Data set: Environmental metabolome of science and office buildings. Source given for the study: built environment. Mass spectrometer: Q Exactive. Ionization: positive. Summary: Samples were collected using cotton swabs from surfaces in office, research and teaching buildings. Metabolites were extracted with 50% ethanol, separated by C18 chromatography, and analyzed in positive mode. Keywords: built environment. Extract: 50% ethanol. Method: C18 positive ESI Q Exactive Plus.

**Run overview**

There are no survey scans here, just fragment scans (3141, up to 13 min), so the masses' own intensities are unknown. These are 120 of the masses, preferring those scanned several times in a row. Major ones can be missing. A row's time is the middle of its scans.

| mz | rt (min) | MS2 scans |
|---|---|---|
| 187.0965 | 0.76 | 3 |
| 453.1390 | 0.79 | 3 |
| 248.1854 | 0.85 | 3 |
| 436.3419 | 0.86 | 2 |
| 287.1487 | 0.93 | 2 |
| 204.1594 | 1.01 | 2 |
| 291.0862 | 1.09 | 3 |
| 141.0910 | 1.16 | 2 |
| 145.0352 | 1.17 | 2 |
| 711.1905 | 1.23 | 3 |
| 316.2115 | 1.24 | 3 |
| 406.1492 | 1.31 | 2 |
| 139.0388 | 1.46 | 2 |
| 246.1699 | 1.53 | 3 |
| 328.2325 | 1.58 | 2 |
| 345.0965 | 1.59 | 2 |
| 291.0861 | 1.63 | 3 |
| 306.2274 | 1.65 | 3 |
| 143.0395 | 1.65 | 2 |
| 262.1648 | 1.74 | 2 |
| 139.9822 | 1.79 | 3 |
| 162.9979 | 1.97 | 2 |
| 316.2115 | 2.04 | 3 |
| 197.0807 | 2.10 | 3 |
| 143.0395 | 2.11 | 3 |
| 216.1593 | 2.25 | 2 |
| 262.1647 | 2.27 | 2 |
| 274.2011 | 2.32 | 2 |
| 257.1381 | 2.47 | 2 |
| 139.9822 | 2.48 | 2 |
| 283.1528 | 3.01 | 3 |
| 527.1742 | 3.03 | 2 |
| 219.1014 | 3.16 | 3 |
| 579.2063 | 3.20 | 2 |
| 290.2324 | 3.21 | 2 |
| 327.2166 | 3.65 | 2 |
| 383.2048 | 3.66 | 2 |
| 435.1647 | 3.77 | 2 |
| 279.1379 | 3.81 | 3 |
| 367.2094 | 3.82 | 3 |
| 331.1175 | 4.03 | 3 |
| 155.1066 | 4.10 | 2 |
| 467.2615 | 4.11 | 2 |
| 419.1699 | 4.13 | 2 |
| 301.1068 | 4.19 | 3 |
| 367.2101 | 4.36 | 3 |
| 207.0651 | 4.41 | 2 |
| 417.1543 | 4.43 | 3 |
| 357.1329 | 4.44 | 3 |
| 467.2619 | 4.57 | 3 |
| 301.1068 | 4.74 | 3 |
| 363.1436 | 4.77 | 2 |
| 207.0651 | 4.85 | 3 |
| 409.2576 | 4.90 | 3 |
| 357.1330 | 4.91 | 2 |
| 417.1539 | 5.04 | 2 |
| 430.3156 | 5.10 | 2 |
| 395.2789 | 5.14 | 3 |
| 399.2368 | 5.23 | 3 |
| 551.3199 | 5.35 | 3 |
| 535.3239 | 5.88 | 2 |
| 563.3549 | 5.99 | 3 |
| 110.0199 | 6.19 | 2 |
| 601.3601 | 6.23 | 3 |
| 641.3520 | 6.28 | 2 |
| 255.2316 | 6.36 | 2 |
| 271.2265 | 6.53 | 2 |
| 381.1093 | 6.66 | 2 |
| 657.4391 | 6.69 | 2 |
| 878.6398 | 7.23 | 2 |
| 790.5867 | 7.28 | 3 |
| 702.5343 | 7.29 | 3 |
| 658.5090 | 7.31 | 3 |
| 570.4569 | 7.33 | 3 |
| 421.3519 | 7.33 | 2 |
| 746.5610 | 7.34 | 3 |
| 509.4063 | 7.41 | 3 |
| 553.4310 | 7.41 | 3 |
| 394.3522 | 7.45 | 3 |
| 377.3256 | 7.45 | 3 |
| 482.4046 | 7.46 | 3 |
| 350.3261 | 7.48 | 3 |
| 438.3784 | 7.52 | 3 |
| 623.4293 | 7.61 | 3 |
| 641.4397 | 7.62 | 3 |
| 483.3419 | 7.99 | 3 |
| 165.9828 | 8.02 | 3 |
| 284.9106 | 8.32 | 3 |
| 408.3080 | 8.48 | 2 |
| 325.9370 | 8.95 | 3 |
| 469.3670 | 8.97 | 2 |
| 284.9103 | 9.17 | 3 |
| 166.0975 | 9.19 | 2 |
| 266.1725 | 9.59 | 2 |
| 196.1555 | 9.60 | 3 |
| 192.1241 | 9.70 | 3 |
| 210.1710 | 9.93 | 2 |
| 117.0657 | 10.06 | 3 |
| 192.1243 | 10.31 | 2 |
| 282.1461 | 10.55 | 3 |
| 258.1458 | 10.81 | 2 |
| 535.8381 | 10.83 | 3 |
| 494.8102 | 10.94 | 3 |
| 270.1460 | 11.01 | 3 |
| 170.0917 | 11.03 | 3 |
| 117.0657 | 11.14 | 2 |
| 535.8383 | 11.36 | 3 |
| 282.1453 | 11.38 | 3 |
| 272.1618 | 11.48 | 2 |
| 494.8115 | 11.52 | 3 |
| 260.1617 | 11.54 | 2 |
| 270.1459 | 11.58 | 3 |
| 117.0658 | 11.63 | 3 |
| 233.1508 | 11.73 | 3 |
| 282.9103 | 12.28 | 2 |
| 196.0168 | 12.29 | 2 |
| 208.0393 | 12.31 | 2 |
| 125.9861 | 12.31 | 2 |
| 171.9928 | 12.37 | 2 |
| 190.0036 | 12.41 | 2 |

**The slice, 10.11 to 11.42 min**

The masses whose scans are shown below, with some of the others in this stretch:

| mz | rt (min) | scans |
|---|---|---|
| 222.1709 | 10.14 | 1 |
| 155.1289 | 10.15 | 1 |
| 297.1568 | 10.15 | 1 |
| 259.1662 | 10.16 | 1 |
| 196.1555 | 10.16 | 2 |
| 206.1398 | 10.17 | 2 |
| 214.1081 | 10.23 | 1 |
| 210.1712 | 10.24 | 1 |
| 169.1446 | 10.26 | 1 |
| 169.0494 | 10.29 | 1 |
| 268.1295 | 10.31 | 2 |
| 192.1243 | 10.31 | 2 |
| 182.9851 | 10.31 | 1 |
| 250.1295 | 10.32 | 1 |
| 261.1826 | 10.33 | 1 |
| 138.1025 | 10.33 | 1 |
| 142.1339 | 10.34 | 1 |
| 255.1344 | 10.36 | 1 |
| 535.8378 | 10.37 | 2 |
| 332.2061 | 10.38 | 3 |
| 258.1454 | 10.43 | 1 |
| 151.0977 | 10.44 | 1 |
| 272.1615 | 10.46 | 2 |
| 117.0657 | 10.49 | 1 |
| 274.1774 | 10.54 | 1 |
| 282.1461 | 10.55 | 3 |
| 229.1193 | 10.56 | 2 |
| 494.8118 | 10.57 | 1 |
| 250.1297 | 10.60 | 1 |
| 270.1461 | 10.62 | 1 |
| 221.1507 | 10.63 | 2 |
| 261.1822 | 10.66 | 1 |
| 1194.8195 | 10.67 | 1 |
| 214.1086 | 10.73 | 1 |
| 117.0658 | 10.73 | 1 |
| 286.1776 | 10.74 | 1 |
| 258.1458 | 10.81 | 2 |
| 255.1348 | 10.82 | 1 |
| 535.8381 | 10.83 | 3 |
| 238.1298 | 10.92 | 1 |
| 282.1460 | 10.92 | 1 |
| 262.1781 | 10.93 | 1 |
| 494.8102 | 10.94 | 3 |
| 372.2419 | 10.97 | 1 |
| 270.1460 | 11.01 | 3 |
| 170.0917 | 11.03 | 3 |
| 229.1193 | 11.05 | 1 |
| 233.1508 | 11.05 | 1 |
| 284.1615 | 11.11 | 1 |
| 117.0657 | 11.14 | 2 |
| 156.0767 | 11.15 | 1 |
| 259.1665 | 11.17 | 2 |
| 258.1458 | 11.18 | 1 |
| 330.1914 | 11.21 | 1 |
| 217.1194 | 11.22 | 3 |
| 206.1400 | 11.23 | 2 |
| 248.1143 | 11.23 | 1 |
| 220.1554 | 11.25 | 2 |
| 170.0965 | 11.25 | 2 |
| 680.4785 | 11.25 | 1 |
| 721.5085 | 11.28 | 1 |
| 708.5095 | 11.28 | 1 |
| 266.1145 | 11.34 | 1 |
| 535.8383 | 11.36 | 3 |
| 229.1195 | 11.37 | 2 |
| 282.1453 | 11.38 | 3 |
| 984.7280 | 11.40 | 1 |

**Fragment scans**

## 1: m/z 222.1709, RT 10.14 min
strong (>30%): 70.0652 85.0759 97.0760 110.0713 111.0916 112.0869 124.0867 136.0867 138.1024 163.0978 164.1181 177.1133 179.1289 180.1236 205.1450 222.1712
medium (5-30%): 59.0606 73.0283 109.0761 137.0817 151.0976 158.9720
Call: Composition C11H20N5+; not identified further. This scan alone may not settle the call. Estimated probability 0.93.
Peaks:
- 222.1712 C11H20N5+ precursor
- 205.1450 C11H17N4+ (NH3 lost)
- 180.1236 C8H14N5+ (C3H6 lost)
- 179.1289 C9H15N4+ (C2H5N lost)
- 164.1181 C9H14N3+ (C2H6N2 lost)
- 163.0978 C8H11N4+ (C3H9N lost)
- 151.0976 C7H11N4+ (C4H9N lost)
- 138.1024 C7H12N3+ (C4H8N2 lost)
- 137.0817 C6H9N4+ (C5H11N lost)
- 136.0867 C7H10N3+ (C4H10N2 lost)
- 124.0867 C6H10N3+ (C5H10N2 lost)
- 112.0869 C5H10N3+
- 111.0916 C6H11N2+
- 110.0713 C5H8N3+
- 109.0761 C6H9N2+
- 97.0760 C5H9N2+
- 85.0759 C4H9N2+
- 70.0652 C4H8N+
- 59.0606 C2H7N2+

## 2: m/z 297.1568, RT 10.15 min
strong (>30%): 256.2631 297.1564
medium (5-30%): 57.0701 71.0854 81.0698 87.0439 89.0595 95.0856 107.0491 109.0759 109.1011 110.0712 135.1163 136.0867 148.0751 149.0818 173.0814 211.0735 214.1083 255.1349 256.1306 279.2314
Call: Fragments with one fitting formula: 149.0818 C7H9N4+, 148.0751 C9H10NO+, 136.0867 C7H10N3+, 135.1163 C10H15+, 110.0712 C5H8N3+, 109.1011 C8H13+, 109.0759 C6H9N2+, 107.0491 C7H7O+, 95.0856 C7H11+, 89.0595 C4H9O2+, 87.0439 C4H7O2+, 81.0698 C6H9+, 71.0854 C5H11+, 57.0701 C4H9+. Formula: undetermined. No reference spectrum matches.

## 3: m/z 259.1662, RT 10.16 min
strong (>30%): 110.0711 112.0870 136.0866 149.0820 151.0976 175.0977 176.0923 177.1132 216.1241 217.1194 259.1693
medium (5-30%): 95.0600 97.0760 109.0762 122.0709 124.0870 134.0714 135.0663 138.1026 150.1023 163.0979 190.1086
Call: Precursor loses C3H6 to 217.1194. Fragments with one fitting formula: 163.0979 C8H11N4+, 151.0976 C7H11N4+, 150.1023 C8H12N3+, 149.0820 C7H9N4+, 138.1026 C7H12N3+, 136.0866 C7H10N3+, 135.0663 C6H7N4+, 134.0714 C7H8N3+, 124.0870 C6H10N3+, 122.0709 C6H8N3+, 112.0870 C5H10N3+, 110.0711 C5H8N3+, 109.0762 C6H9N2+, 97.0760 C5H9N2+, 95.0600 C5H7N2+. Possible markers: 110.0711 (histidine immonium). Tentative formulas, best first: C13H19N6+, score 0.30. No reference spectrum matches.

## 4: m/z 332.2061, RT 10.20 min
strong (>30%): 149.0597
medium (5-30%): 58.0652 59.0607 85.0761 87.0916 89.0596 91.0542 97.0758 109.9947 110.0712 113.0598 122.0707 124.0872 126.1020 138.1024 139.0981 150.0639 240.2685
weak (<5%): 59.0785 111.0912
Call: Fragments with one fitting formula: 139.0981 C6H11N4+, 138.1024 C7H12N3+, 124.0872 C6H10N3+, 122.0707 C6H8N3+, 113.0598 C6H9O2+, 110.0712 C5H8N3+, 97.0758 C5H9N2+, 91.0542 C7H7+, 89.0596 C4H9O2+, 87.0916 C4H11N2+, 85.0761 C4H9N2+, 59.0607 C2H7N2+, 58.0652 C3H8N+. Tentative formulas, best first: C16H30NO6+, score 0.10. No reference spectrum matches.

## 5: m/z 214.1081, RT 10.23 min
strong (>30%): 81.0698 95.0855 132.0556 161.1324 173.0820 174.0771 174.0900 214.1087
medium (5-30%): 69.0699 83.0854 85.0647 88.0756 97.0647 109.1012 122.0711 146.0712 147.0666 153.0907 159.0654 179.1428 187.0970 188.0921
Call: Tentative composition C11H12N5+. The call may need more than this one scan. Estimated probability 0.63.
Peaks:
- 214.1087 C11H12N5+ precursor
- 188.0921 C9H10N5+ (C2H2 lost)
- 187.0970 C10H11N4+ (HCN lost)
- 174.0900 C9H10N4+•
- 174.0771 C8H8N5+ (C3H4 lost)
- 173.0820 C9H9N4+ (C2H3N lost)
- 147.0666 C7H7N4+ (C4H5N lost)
- 146.0712 C8H8N3+ (C3H4N2 lost)
- 132.0556 C7H6N3+ (C4H6N2 lost)
- 122.0711 C6H8N3+ (C5H4N2 lost)
- 81.0698 C6H9+
- 69.0699 C5H9+

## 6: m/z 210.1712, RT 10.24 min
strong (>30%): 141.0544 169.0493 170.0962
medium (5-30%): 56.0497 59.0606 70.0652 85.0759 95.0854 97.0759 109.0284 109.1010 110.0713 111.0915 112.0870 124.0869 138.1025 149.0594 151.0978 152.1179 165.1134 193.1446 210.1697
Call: Tentative composition C10H20N5+. This ion alone may not settle the call.

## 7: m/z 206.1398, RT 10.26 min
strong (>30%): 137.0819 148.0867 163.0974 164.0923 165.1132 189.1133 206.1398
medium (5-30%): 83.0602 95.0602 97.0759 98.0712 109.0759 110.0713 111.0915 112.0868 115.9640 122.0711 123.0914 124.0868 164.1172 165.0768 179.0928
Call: Tentative composition C10H16N5+. Estimated probability 0.88.
Peaks:
- 206.1398 C10H16N5+ precursor
- 189.1133 C10H13N4+ (NH3 lost)
- 165.1132 C8H13N4+ (C2H3N lost)
- 164.1172 C9H14N3+ (CH2N2 lost)
- 164.0923 C7H10N5+ (C3H6 lost)
- 163.0974 C8H11N4+ (C2H5N lost)
- 148.0867 C8H10N3+ (C2H6N2 lost)
- 137.0819 C6H9N4+ (C4H7N lost)
- 124.0868 C6H10N3+ (C4H6N2 lost)
- 123.0914 C7H11N2+ (C3H5N3 lost)
- 122.0711 C6H8N3+ (C4H8N2 lost)
- 112.0868 C5H10N3+ (C5H6N2 lost)
- 111.0915 C6H11N2+ (C4H5N3 lost)
- 110.0713 C5H8N3+ (C5H8N2 lost)
- 109.0759 C6H9N2+ (C4H7N3 lost)
- 98.0712 C4H8N3+
- 97.0759 C5H9N2+
- 95.0602 C5H7N2+
- 83.0602 C4H7N2+

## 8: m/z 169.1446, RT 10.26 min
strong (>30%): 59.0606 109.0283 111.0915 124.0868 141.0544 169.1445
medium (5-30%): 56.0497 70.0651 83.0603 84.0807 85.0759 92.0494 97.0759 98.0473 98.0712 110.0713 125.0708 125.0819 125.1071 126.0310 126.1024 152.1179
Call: C8H17N4+; most likely C8H16N4 as [M+H]+. No structure assigned. Estimated probability 0.86.
Peaks:
- 169.1445 C8H17N4+ precursor
- 152.1179 C8H14N3+ (NH3 lost)
- 126.1024 C6H12N3+ (C2H5N lost)
- 125.0819 C5H9N4+ (C3H8 lost)
- 124.0868 C6H10N3+ (C2H7N lost)
- 111.0915 C6H11N2+ (C2H6N2 lost)
- 110.0713 C5H8N3+ (C3H9N lost)
- 98.0712 C4H8N3+ (C4H9N lost)
- 97.0759 C5H9N2+ (C3H8N2 lost)
- 92.0494 C6H6N+
- 85.0759 C4H9N2+ (C4H8N2 lost)
- 84.0807 C5H10N+ (C3H7N3 lost)
- 83.0603 C4H7N2+ (C4H10N2 lost)
- 70.0651 C4H8N+ (C4H9N3 lost)
- 59.0606 C2H7N2+
- 56.0497 C3H6N+
Candidates for C8H16N4 [M+H]+, with the chance of each:
- 0.10 1,3,6,8-tetraazatricyclo[6.2.1.1(3,6)]dodecane, C1CN2CN1CN1CCN(C1)C2
- 0.07 CN1CCN2N=C(N)CC2(C)C1
- 0.06 1,3,6,8-tetraazatricyclo[4,4,1,1(3,8)]dodecane, C1CN2CN3CCN(CN1C3)C2
- 0.04 5-(2,2-dimethylpropylidene)-1,4-dimethyltetrazole, CN1N=NN(C)C1=CC(C)(C)C
- 0.73 something else

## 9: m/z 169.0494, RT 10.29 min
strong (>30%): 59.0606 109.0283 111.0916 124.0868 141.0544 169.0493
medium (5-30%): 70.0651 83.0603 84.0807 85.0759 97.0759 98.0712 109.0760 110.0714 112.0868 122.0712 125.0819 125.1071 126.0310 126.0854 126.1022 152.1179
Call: Precursor loses CO to 141.0544, C2H4O2 to 109.0283. Fragments with one fitting formula: 141.0544 C7H9O3+, 109.0283 C6H5O2+, 59.0606 C2H7N2+. Formula: undetermined. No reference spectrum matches.

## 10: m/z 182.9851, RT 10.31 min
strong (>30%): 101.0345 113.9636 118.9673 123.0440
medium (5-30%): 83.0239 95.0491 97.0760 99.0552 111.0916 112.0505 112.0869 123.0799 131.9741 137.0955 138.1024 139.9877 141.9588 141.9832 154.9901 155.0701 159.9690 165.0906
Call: Precursor loses CO to 154.9901. Formula: undetermined. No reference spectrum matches.

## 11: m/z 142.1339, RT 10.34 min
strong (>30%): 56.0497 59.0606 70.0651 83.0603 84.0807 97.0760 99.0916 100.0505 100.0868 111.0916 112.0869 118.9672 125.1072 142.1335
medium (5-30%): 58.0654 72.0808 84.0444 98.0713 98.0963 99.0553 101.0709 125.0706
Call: Composition C7H16N3+; not identified further. Estimated probability 0.96.
Peaks:
- 142.1335 C7H16N3+ precursor
- 112.0869 C5H10N3+ (C2H6 lost)
- 111.0916 C6H11N2+ (CH5N lost)
- 100.0868 C4H10N3+ (C3H6 lost)
- 99.0916 C5H11N2+ (C2H5N lost)
- 98.0963 C6H12N+ (CH4N2 lost)
- 98.0713 C4H8N3+ (C3H8 lost)
- 97.0760 C5H9N2+ (C2H7N lost)
- 84.0807 C5H10N+ (C2H6N2 lost)
- 83.0603 C4H7N2+ (C3H9N lost)
- 72.0808 C4H10N+ (C3H6N2 lost)
- 70.0651 C4H8N+ (C3H8N2 lost)
- 59.0606 C2H7N2+ (C5H9N lost)
- 58.0654 C3H8N+ (C4H8N2 lost)
- 56.0497 C3H6N+ (C4H10N2 lost)

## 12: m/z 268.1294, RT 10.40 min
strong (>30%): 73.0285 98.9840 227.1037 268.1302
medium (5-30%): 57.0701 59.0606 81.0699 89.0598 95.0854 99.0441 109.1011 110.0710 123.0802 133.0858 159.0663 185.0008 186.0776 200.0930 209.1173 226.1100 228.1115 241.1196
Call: Precursor loses HCN to 241.1196. Fragments with one fitting formula: 159.0663 C8H7N4+, 133.0858 C6H13O3+, 123.0802 C8H11O+, 110.0710 C5H8N3+, 109.1011 C8H13+, 99.0441 C5H7O2+, 95.0854 C7H11+, 89.0598 C4H9O2+, 81.0699 C6H9+, 73.0285 C3H5O2+, 59.0606 C2H7N2+, 57.0701 C4H9+. Possible markers: 133.0858 (polyethylene glycol unit), 110.0710 (histidine immonium), 89.0598 (polyethylene glycol unit). Formula: undetermined. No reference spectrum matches.

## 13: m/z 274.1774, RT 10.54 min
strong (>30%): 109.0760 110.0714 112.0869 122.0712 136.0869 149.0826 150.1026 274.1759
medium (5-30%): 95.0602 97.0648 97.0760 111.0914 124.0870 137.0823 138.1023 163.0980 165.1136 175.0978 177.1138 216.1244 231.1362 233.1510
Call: Fragments with one fitting formula: 165.1136 C8H13N4+, 163.0980 C8H11N4+, 138.1023 C7H12N3+, 137.0823 C6H9N4+, 124.0870 C6H10N3+, 112.0869 C5H10N3+, 111.0914 C6H11N2+, 110.0714 C5H8N3+, 109.0760 C6H9N2+, 97.0760 C5H9N2+, 97.0648 C6H9O+, 95.0602 C5H7N2+. Possible markers: 110.0714 (histidine immonium). Tentative formulas, best first: C13H20N7+, score 0.26. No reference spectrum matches.

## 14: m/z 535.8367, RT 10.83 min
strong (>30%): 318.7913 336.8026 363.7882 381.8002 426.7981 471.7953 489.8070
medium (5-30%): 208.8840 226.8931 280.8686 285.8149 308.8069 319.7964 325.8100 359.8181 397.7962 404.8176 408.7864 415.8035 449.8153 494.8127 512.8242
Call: Reads as inorganic or metal-containing ion. Estimated probability 0.80.

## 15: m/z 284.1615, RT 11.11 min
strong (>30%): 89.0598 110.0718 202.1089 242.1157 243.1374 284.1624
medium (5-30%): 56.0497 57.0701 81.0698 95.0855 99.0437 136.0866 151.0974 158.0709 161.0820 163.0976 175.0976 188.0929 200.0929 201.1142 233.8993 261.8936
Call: Precursor loses C3H6 to 242.1157. Fragments with one fitting formula: 163.0976 C8H11N4+, 161.0820 C8H9N4+, 151.0974 C7H11N4+, 136.0866 C7H10N3+, 99.0437 C5H7O2+, 95.0855 C7H11+, 89.0598 C4H9O2+, 81.0698 C6H9+, 57.0701 C4H9+, 56.0497 C3H6N+. Possible markers: 89.0598 (polyethylene glycol unit). Formula: undetermined. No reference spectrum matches.

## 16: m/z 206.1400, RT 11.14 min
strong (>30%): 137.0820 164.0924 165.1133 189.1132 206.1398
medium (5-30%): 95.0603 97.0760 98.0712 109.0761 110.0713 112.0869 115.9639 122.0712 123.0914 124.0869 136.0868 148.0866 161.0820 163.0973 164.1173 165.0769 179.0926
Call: Tentative composition C10H16N5+. Estimated probability 0.68.
Peaks:
- 206.1398 C10H16N5+ precursor
- 189.1132 C10H13N4+ (NH3 lost)
- 165.1133 C8H13N4+ (C2H3N lost)
- 164.1173 C9H14N3+ (CH2N2 lost)
- 164.0924 C7H10N5+ (C3H6 lost)
- 163.0973 C8H11N4+ (C2H5N lost)
- 161.0820 C8H9N4+ (C2H7N lost)
- 148.0866 C8H10N3+ (C2H6N2 lost)
- 137.0820 C6H9N4+ (C4H7N lost)
- 136.0868 C7H10N3+ (C3H6N2 lost)
- 124.0869 C6H10N3+ (C4H6N2 lost)
- 123.0914 C7H11N2+ (C3H5N3 lost)
- 122.0712 C6H8N3+ (C4H8N2 lost)
- 112.0869 C5H10N3+ (C5H6N2 lost)
- 110.0713 C5H8N3+ (C5H8N2 lost)
- 109.0761 C6H9N2+ (C4H7N3 lost)
- 98.0712 C4H8N3+
- 97.0760 C5H9N2+
- 95.0603 C5H7N2+

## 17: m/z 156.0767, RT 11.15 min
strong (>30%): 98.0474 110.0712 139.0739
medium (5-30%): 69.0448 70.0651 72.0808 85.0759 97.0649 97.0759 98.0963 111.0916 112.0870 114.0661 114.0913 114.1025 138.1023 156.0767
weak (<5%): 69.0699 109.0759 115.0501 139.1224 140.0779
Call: Likely histidine, NC(Cc1c[nH]cn1)C(=O)O (C6H9N3O2, [M+H]+). Estimated probability 0.76.
Peaks:
- 156.0767 C6H10N3O2+ precursor
- 139.0739 C6H9N3O+•
- 115.0501 C4H7N2O2+ (C2H3N lost)
- 114.0661 C4H8N3O+ (C2H2O lost)
- 112.0870 C5H10N3+ (CO2 lost)
- 110.0712 C5H8N3+ histidine immonium
- 97.0759 C5H9N2+ (CHNO2 lost)
- 85.0759 C4H9N2+ (C2HNO2 lost)
- 72.0808 C4H10N+ (C2N2O2 lost)
- 70.0651 C4H8N+ (C2H2N2O2 lost)
- 69.0448 C3H5N2+ (C3H5NO2 lost)
Candidates for C6H9N3O2 [M+H]+, with the chance of each:
- 0.76 histidine, NC(Cc1c[nH]cn1)C(=O)O
- 0.24 something else

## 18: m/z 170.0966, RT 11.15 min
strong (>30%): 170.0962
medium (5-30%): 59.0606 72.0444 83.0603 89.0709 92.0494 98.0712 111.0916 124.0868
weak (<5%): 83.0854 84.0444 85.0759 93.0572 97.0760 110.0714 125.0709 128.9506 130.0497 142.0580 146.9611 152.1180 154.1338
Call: Tentative composition C12H12N+.

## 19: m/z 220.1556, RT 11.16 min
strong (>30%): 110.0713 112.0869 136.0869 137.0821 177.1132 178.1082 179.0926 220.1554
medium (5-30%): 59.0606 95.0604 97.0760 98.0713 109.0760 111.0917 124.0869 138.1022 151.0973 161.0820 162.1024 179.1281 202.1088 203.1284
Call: Tentative composition C11H18N5+. Estimated probability 0.52.
Peaks:
- 220.1554 C11H18N5+ precursor
- 203.1284 C11H15N4+ (NH3 lost)
- 179.1281 C9H15N4+ (C2H3N lost)
- 178.1082 C8H12N5+ (C3H6 lost)
- 162.1024 C9H12N3+ (C2H6N2 lost)
- 161.0820 C8H9N4+ (C3H9N lost)
- 151.0973 C7H11N4+ (C4H7N lost)
- 138.1022 C7H12N3+ (C4H6N2 lost)
- 137.0821 C6H9N4+ (C5H9N lost)
- 136.0869 C7H10N3+ (C4H8N2 lost)
- 124.0869 C6H10N3+ (C5H8N2 lost)
- 112.0869 C5H10N3+
- 111.0917 C6H11N2+
- 110.0713 C5H8N3+
- 109.0760 C6H9N2+
- 98.0713 C4H8N3+
- 97.0760 C5H9N2+
- 95.0604 C5H7N2+
- 59.0606 C2H7N2+

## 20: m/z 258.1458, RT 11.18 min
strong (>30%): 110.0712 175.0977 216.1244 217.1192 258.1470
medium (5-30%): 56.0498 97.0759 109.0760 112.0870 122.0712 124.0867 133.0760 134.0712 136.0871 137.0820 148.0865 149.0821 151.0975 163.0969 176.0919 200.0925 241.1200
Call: Tentative composition C12H16N7+. This ion alone may not settle the call. Estimated probability 0.88.
Peaks:
- 258.1470 C12H16N7+ precursor
- 241.1200 C12H13N6+ (NH3 lost)
- 217.1192 C10H13N6+ (C2H3N lost)
- 216.1244 C11H14N5+ (CH2N2 lost)
- 200.0925 C10H10N5+ (C2H6N2 lost)
- 175.0977 C9H11N4+ (C3H5N3 lost)
- 163.0969 C8H11N4+ (C4H5N3 lost)
- 151.0975 C7H11N4+
- 149.0821 C7H9N4+
- 148.0865 C8H10N3+
- 137.0820 C6H9N4+
- 136.0871 C7H10N3+
- 134.0712 C7H8N3+
- 133.0760 C8H9N2+
- 124.0867 C6H10N3+
- 122.0712 C6H8N3+
- 112.0870 C5H10N3+
- 110.0712 C5H8N3+
- 109.0760 C6H9N2+
- 97.0759 C5H9N2+
- 56.0498 C3H6N+

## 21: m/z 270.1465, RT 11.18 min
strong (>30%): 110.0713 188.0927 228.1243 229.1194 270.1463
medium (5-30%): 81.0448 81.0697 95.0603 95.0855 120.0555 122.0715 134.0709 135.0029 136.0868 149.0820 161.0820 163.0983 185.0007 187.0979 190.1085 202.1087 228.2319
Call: Fragments with one fitting formula: 161.0820 C8H9N4+, 149.0820 C7H9N4+, 136.0868 C7H10N3+, 134.0709 C7H8N3+, 122.0715 C6H8N3+, 120.0555 C6H6N3+, 110.0713 C5H8N3+, 95.0855 C7H11+, 95.0603 C5H7N2+, 81.0697 C6H9+, 81.0448 C4H5N2+. Possible markers: 110.0713 (histidine immonium). Tentative formulas, best first: C13H16N7+, score 0.30. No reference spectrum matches.

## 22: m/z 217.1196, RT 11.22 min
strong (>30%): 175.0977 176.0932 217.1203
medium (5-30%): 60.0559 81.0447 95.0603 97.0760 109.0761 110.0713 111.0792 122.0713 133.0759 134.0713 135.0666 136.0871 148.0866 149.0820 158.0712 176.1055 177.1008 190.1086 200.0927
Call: Tentative composition C10H13N6+. Estimated probability 0.74.
Peaks:
- 217.1203 C10H13N6+ precursor
- 200.0927 C10H10N5+ (NH3 lost)
- 190.1086 C9H12N5+ (HCN lost)
- 177.1008 C8H11N5+•
- 176.1055 C9H12N4+•
- 176.0932 C8H10N5+ (C2H3N lost)
- 175.0977 C9H11N4+ (CH2N2 lost)
- 158.0712 C9H8N3+ (CH5N3 lost)
- 149.0820 C7H9N4+ (C3H4N2 lost)
- 148.0866 C8H10N3+ (C2H3N3 lost)
- 136.0871 C7H10N3+ (C3H3N3 lost)
- 135.0666 C6H7N4+ (C4H6N2 lost)
- 134.0713 C7H8N3+ (C3H5N3 lost)
- 133.0759 C8H9N2+ (C2H4N4 lost)
- 122.0713 C6H8N3+ (C4H5N3 lost)
- 110.0713 C5H8N3+
- 109.0761 C6H9N2+
- 97.0760 C5H9N2+
- 95.0603 C5H7N2+
- 81.0447 C4H5N2+

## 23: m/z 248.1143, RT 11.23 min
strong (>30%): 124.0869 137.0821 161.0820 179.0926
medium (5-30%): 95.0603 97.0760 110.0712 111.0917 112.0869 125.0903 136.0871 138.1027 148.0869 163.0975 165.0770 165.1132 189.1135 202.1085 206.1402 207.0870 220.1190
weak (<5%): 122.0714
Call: Tentative composition C11H14N5O2+. Estimated probability 0.61.
Peaks:
- 220.1190 C10H14N5O+ (CO lost)
- 207.0870 C9H11N4O2+ (C2H3N lost)
- 202.1085 C10H12N5+ (CH2O2 lost)
- 189.1135 C10H13N4+ (CHNO2 lost)
- 179.0926 C8H11N4O+ (C3H3NO lost)
- 165.1132 C8H13N4+ (C3HNO2 lost)
- 165.0770 C7H9N4O+ (C4H5NO lost)
- 163.0975 C8H11N4+ (C3H3NO2 lost)
- 161.0820 C8H9N4+ (C3H5NO2 lost)
- 148.0869 C8H10N3+
- 138.1027 C7H12N3+
- 137.0821 C6H9N4+
- 136.0871 C7H10N3+
- 124.0869 C6H10N3+
- 122.0714 C6H8N3+
- 112.0869 C5H10N3+
- 111.0917 C6H11N2+
- 110.0712 C5H8N3+
- 97.0760 C5H9N2+
- 95.0603 C5H7N2+

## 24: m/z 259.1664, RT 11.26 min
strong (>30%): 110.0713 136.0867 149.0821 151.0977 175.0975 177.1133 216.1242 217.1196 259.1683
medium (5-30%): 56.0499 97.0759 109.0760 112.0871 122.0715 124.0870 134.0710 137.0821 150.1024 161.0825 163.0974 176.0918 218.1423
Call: Precursor loses C3H6 to 217.1196. Fragments with one fitting formula: 163.0974 C8H11N4+, 161.0825 C8H9N4+, 151.0977 C7H11N4+, 150.1024 C8H12N3+, 149.0821 C7H9N4+, 137.0821 C6H9N4+, 136.0867 C7H10N3+, 134.0710 C7H8N3+, 124.0870 C6H10N3+, 122.0715 C6H8N3+, 112.0871 C5H10N3+, 110.0713 C5H8N3+, 109.0760 C6H9N2+, 97.0759 C5H9N2+, 56.0499 C3H6N+. Possible markers: 110.0713 (histidine immonium). Tentative formulas, best first: C13H19N6+, score 0.43. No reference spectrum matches.

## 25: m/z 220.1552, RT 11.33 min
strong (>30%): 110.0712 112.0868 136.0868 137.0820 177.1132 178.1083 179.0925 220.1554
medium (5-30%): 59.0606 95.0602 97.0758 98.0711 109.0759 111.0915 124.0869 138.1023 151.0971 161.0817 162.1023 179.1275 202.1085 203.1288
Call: Tentative composition C11H18N5+. Estimated probability 0.52.
Peaks:
- 220.1554 C11H18N5+ precursor
- 203.1288 C11H15N4+ (NH3 lost)
- 178.1083 C8H12N5+ (C3H6 lost)
- 162.1023 C9H12N3+ (C2H6N2 lost)
- 161.0817 C8H9N4+ (C3H9N lost)
- 151.0971 C7H11N4+ (C4H7N lost)
- 138.1023 C7H12N3+ (C4H6N2 lost)
- 137.0820 C6H9N4+ (C5H9N lost)
- 136.0868 C7H10N3+ (C4H8N2 lost)
- 124.0869 C6H10N3+ (C5H8N2 lost)
- 112.0868 C5H10N3+
- 111.0915 C6H11N2+
- 110.0712 C5H8N3+
- 109.0759 C6H9N2+
- 98.0711 C4H8N3+
- 97.0758 C5H9N2+
- 95.0602 C5H7N2+
- 59.0606 C2H7N2+

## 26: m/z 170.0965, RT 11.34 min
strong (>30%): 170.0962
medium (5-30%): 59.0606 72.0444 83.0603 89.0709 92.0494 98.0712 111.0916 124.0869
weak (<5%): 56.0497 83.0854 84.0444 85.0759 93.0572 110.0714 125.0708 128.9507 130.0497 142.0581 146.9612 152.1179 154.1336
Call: Tentative composition C12H12N+.

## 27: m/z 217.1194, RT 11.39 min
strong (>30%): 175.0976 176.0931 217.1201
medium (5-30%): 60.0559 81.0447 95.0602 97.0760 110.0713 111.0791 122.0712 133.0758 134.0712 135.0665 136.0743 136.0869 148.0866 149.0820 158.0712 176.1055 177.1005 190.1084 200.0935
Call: Tentative composition C10H13N6+. Estimated probability 0.74.
Peaks:
- 217.1201 C10H13N6+ precursor
- 200.0935 C10H10N5+ (NH3 lost)
- 190.1084 C9H12N5+ (HCN lost)
- 177.1005 C8H11N5+•
- 176.1055 C9H12N4+•
- 176.0931 C8H10N5+ (C2H3N lost)
- 175.0976 C9H11N4+ (CH2N2 lost)
- 158.0712 C9H8N3+ (CH5N3 lost)
- 149.0820 C7H9N4+ (C3H4N2 lost)
- 148.0866 C8H10N3+ (C2H3N3 lost)
- 136.0869 C7H10N3+ (C3H3N3 lost)
- 135.0665 C6H7N4+ (C4H6N2 lost)
- 134.0712 C7H8N3+ (C3H5N3 lost)
- 133.0758 C8H9N2+ (C2H4N4 lost)
- 122.0712 C6H8N3+ (C4H5N3 lost)
- 110.0713 C5H8N3+
- 97.0760 C5H9N2+
- 95.0602 C5H7N2+
- 81.0447 C4H5N2+

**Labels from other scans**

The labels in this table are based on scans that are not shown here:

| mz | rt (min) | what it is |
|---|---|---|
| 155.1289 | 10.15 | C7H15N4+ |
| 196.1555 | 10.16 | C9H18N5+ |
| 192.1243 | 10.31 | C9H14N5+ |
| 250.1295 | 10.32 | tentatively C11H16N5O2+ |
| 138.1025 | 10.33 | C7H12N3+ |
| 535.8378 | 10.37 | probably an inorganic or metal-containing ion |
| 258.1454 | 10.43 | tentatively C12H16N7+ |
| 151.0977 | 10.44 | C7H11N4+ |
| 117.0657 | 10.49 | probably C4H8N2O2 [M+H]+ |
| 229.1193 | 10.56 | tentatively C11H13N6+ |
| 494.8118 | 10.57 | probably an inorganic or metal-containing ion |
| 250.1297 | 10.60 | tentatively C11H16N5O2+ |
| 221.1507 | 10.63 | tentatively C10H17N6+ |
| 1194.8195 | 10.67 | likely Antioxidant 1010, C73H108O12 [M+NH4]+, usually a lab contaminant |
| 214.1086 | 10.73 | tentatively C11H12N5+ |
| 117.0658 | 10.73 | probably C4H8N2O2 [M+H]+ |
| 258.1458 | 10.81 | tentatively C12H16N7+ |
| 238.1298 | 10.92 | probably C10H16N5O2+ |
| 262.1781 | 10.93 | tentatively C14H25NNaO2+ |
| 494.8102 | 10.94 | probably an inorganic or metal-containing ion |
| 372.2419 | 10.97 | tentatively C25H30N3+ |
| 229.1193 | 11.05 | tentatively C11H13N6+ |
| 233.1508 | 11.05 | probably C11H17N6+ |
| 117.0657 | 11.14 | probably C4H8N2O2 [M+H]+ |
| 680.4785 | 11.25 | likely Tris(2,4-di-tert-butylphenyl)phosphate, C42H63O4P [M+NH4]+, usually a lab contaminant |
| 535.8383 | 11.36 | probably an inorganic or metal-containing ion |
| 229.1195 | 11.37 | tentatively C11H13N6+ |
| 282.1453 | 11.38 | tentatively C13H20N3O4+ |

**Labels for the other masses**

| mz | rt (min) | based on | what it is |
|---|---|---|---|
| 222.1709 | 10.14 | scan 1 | probably C11H20N5+ |
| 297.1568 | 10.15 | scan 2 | no label |
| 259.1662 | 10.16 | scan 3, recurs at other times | no label (perhaps background, or a peak's tail) |
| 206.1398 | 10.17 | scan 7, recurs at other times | tentatively C10H16N5+ (perhaps background, or a peak's tail) |
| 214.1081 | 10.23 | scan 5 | tentatively C11H12N5+ |
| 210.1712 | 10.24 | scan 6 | tentatively C10H20N5+ |
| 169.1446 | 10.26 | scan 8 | probably C8H16N4 [M+H]+ |
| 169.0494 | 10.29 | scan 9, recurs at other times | no label (perhaps background, or a peak's tail) |
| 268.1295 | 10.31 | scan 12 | no label |
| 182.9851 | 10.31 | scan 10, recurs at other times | no label (perhaps background, or a peak's tail) |
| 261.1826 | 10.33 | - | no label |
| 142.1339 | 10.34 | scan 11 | C7H16N3+ |
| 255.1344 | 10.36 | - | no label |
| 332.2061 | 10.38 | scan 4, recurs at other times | no label (perhaps background, or a peak's tail) |
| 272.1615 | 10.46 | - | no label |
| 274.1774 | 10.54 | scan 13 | no label |
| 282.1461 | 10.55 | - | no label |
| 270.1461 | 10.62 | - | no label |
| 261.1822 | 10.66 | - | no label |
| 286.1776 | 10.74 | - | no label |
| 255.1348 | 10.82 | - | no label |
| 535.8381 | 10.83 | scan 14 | probably an inorganic or metal-containing ion |
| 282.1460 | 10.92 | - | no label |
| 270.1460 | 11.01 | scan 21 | no label |
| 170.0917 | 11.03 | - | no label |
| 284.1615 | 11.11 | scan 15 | no label |
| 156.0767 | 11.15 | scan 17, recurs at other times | likely histidine, C6H9N3O2 [M+H]+ (perhaps background, or a peak's tail) |
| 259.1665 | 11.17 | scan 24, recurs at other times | no label (perhaps background, or a peak's tail) |
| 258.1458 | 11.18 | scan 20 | tentatively C12H16N7+ |
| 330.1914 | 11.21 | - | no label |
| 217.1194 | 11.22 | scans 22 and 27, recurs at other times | tentatively C10H13N6+ (perhaps background, or a peak's tail) |
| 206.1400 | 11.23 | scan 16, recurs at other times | tentatively C10H16N5+ (perhaps background, or a peak's tail) |
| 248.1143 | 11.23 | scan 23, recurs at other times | tentatively C11H14N5O2+ (perhaps background, or a peak's tail) |
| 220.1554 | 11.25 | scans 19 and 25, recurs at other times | tentatively C11H18N5+ (perhaps background, or a peak's tail) |
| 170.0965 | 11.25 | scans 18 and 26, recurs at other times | tentatively C12H12N+ (perhaps background, or a peak's tail) |
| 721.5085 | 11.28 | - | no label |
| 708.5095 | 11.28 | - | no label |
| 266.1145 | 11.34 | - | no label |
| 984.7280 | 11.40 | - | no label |